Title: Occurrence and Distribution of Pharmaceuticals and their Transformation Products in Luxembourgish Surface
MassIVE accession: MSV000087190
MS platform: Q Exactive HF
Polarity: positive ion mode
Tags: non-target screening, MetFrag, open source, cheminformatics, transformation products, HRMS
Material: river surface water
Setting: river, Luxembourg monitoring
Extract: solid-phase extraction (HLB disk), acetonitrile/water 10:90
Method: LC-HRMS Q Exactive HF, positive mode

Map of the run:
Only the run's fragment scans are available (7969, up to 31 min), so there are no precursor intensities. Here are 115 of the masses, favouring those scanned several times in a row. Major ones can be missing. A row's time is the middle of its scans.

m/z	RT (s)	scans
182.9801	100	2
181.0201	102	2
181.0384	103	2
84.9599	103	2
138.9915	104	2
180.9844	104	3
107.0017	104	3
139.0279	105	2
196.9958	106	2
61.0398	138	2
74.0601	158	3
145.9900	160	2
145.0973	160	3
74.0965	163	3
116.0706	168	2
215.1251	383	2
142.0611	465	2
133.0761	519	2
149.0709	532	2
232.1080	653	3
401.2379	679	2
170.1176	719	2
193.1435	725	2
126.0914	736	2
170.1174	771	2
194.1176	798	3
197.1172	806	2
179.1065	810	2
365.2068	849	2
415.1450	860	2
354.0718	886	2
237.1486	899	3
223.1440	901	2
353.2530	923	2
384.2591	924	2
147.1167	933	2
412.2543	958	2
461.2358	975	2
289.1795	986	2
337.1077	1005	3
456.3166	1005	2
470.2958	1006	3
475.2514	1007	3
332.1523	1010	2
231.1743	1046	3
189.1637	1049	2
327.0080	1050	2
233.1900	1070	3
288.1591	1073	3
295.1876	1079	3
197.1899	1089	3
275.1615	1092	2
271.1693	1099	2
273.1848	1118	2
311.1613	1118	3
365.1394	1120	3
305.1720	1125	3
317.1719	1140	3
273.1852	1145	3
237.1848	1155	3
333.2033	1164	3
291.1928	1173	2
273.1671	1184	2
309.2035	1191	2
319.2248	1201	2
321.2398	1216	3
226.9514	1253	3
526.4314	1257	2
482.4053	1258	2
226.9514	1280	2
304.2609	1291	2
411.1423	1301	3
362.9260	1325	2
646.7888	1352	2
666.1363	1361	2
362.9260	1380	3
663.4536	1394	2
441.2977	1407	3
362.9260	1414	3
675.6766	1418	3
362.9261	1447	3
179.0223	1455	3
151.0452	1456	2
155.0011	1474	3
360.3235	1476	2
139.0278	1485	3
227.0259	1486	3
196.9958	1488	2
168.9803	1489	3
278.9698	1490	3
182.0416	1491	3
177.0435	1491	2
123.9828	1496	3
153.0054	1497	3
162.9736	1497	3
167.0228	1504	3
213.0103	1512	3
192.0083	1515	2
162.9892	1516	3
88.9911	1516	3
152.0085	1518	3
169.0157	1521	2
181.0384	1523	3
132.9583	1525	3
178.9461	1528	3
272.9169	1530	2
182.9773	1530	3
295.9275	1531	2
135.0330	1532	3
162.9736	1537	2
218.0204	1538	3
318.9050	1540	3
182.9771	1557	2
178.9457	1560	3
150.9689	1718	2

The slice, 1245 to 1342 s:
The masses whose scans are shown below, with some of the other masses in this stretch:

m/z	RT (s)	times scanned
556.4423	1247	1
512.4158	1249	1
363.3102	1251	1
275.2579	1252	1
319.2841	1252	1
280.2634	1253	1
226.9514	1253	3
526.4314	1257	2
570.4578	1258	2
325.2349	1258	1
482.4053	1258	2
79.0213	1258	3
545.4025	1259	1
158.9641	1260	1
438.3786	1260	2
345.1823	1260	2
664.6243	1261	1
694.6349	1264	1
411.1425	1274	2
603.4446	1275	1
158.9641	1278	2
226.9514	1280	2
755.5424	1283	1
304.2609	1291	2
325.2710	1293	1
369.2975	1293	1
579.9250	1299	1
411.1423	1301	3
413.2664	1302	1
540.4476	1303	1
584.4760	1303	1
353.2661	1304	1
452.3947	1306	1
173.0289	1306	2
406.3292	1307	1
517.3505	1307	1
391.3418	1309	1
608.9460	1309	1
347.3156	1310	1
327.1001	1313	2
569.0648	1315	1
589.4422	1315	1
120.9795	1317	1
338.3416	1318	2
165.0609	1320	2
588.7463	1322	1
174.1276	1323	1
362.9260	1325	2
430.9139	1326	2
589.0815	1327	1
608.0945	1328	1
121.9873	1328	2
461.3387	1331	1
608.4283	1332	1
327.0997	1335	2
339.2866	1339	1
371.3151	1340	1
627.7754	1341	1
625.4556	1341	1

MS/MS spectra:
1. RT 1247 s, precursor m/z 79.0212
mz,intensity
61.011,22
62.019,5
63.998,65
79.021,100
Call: Precursor loses H2O to 61.011. C2H6OS, seen as [M+H]+; assigned to Dimethyl sulfoxide, C[S+](C)[O-].
Ranked candidates for C2H6OS [M+H]+: Dimethyl sulfoxide, C[S+](C)[O-] 0.90; not listed 0.10

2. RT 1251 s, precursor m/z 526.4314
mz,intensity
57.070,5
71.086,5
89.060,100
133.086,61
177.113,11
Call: Tentatively CCCCCCCCCCCCCOCCOCCOCCOCCOCCOCCOCCO or a related isomer (C27H56O8, [M+NH4]+). Class: Organooxygen compounds.

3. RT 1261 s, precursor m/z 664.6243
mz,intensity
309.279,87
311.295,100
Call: Ion formula C42H82NO4+; adduct and structure open. A better scan would help confirm this.

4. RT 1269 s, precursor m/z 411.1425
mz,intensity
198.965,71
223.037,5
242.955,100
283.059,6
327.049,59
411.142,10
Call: Ranked ion formulas (unconfirmed): C15H27N2O9S+, score 0.16.

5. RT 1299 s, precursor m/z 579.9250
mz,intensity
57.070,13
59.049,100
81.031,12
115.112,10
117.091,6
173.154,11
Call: By mass alone: 173.154 C10H21O2+, 117.091 C6H13O2+, 115.112 C7H15O+, 59.049 C3H7O+, 57.070 C4H9+.

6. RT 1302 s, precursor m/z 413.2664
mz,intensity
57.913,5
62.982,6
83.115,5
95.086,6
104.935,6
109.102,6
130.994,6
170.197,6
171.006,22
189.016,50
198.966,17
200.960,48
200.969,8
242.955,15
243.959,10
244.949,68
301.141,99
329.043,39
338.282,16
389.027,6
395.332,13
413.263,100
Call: Tentatively Diisooctyl phthalate, CC(C)CCCCCOC(=O)c1ccccc1C(=O)OCCCCCC(C)C or a related isomer (C24H38O4, [M+Na]+).

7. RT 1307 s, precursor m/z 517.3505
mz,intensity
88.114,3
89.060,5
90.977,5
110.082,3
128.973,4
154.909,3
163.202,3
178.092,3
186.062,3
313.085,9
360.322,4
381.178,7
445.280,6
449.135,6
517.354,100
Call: Ion formula C26H54KO7+; adduct and structure open. This ion alone may not settle the call.

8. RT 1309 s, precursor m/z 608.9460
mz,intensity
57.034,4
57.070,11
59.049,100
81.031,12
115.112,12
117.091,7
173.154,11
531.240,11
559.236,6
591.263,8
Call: By mass alone: 173.154 C10H21O2+, 117.091 C6H13O2+, 115.112 C7H15O+, 59.049 C3H7O+, 57.070 C4H9+.

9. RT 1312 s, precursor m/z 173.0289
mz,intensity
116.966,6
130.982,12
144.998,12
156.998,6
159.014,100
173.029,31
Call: Precursor loses C2H4 to 144.998, C3H6 to 130.982.

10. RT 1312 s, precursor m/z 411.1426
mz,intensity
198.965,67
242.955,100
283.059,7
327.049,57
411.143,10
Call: Ranked ion formulas (unconfirmed): C15H27N2O9S+, score 0.62. The first would be C15H26N2O9S as [M+H]+.

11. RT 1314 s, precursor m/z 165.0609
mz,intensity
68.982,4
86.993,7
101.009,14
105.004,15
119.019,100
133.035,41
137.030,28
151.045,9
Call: Reads as magnesium adduct ion (MgC4H13O5+).

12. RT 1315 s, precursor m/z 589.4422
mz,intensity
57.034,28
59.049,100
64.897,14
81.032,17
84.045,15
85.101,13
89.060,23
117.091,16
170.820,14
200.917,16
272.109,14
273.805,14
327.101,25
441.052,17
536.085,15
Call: By mass alone: 117.091 C6H13O2+, 89.060 C4H9O2+, 84.045 C4H6NO+, 59.049 C3H7O+, 57.034 C3H5O+. Possible markers: 89.060 (polyethylene glycol unit). Ranked ion formulas (unconfirmed): C31H61N2O8+, score 0.14.

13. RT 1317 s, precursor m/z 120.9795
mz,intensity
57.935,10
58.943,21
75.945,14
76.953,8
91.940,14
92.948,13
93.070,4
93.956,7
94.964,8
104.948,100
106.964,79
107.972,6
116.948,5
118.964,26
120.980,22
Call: Reads as inorganic or metal-containing ion.

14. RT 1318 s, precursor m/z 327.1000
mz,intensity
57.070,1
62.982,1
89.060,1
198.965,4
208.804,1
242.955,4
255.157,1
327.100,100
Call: By mass alone: 89.060 C4H9O2+, 57.070 C4H9+. Possible markers: 89.060 (polyethylene glycol unit).

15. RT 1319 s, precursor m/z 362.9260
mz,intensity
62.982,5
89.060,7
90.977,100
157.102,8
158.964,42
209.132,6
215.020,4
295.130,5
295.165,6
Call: Reads as salt cluster ion.

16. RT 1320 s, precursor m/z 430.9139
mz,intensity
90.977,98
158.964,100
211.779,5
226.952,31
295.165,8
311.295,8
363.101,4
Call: Reads as salt cluster ion.

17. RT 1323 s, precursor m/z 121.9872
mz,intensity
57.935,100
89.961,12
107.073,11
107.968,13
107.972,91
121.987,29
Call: Reads as inorganic or metal-containing ion.

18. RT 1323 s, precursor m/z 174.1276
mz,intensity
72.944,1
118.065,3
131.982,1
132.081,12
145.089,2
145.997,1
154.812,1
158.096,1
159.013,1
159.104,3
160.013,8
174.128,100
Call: Precursor loses C3H6 to 132.081, C4H8 to 118.065. Tentatively 2,2,4-Trimethyl-1,2-dihydroquinoline, CC1=CC(C)(C)Nc2ccccc21 (C12H15N, [M+H]+).
Ranked candidates for C12H15N [M+H]+: 2,2,4-Trimethyl-1,2-dihydroquinoline, CC1=CC(C)(C)Nc2ccccc21 0.67; not listed 0.33

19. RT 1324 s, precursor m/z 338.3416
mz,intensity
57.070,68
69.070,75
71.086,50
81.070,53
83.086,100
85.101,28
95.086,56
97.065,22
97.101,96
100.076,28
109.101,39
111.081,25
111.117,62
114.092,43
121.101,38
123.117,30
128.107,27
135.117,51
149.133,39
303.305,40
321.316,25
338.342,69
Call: Precursor loses NH3 to 321.316, H2O + NH3 to 303.305. C22H44NO+; most likely C22H43NO as [M+H]+. No structure assigned. Class: Fatty Acyls.

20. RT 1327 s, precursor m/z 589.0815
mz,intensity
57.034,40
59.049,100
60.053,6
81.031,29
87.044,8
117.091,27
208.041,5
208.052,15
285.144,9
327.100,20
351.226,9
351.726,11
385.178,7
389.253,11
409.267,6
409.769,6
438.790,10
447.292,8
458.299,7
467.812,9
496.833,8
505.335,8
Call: By mass alone: 117.091 C6H13O2+, 87.044 C4H7O2+, 59.049 C3H7O+, 57.034 C3H5O+.

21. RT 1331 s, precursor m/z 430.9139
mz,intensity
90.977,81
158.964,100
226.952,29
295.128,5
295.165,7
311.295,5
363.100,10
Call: Reads as salt cluster ion.

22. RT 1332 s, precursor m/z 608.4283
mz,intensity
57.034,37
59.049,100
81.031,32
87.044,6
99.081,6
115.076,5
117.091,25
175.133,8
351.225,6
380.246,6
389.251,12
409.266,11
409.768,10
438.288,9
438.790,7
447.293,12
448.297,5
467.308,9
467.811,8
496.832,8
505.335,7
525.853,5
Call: By mass alone: 117.091 C6H13O2+, 99.081 C6H11O+, 87.044 C4H7O2+, 59.049 C3H7O+, 57.034 C3H5O+.

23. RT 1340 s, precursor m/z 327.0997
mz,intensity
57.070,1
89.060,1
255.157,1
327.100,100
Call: Tentative composition C20H16NaO3+. May be an in-source fragment.

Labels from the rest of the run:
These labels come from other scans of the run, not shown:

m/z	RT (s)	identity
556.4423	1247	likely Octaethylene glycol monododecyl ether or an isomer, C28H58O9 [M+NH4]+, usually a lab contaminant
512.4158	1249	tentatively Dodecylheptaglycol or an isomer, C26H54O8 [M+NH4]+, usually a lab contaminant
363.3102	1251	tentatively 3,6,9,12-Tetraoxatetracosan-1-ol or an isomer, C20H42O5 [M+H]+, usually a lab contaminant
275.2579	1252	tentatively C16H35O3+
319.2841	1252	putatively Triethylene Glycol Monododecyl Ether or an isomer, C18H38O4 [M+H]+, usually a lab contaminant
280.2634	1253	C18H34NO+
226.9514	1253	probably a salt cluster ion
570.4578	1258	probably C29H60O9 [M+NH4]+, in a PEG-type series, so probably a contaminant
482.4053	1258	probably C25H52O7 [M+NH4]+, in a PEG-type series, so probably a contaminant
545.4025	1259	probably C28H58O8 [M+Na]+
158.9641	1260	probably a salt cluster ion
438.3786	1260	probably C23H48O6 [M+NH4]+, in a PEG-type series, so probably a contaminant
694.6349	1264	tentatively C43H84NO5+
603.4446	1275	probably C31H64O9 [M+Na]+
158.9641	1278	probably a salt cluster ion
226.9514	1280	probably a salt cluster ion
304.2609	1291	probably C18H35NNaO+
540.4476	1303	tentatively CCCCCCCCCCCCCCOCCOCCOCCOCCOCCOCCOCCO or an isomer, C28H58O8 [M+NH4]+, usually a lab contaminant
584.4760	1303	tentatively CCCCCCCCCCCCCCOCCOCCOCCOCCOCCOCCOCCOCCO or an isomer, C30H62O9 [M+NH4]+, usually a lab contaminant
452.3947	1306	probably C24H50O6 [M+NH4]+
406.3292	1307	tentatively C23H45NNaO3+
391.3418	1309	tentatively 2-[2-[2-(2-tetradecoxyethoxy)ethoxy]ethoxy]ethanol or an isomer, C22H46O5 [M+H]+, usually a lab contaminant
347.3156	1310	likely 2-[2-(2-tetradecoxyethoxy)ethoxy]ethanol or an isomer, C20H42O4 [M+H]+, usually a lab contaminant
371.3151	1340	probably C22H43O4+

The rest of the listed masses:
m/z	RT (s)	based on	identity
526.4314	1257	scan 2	tentatively CCCCCCCCCCCCCOCCOCCOCCOCCOCCOCCOCCO or an isomer, C27H56O8 [M+NH4]+, usually a lab contaminant
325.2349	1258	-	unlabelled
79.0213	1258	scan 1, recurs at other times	Dimethyl sulfoxide, C2H6OS [M+H]+, usually a lab contaminant (perhaps background, or a peak's tail)
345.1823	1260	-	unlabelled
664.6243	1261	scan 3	probably C42H82NO4+
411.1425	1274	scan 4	unlabelled
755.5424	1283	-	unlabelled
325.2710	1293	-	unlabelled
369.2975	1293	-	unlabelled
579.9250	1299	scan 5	unlabelled
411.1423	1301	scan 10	unlabelled
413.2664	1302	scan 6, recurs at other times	tentatively Diisooctyl phthalate or an isomer, C24H38O4 [M+Na]+, usually a lab contaminant (perhaps background, or a peak's tail)
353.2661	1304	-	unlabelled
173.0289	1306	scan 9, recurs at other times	unlabelled (perhaps background, or a peak's tail)
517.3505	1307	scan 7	probably C26H54KO7+
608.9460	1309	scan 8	unlabelled
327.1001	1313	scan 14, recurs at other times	unlabelled (perhaps background, or a peak's tail)
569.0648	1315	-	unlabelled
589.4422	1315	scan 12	unlabelled
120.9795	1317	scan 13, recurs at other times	probably an inorganic or metal-containing ion (perhaps background, or a peak's tail)
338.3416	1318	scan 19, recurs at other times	probably C22H43NO [M+H]+ (perhaps background, or a peak's tail)
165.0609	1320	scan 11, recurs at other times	probably a magnesium adduct ion (perhaps background, or a peak's tail)
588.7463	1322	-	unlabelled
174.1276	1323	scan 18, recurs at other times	tentatively 2,2,4-Trimethyl-1,2-dihydroquinoline, C12H15N [M+H]+, usually a lab contaminant (perhaps background, or a peak's tail)
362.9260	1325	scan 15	probably a salt cluster ion
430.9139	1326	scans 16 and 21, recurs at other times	probably a salt cluster ion (perhaps background, or a peak's tail)
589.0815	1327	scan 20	unlabelled
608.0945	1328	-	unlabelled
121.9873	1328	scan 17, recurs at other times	probably an inorganic or metal-containing ion (perhaps background, or a peak's tail)
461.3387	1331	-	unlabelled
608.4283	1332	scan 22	unlabelled
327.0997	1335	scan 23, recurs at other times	tentatively C20H16NaO3+ (perhaps background, or a peak's tail)
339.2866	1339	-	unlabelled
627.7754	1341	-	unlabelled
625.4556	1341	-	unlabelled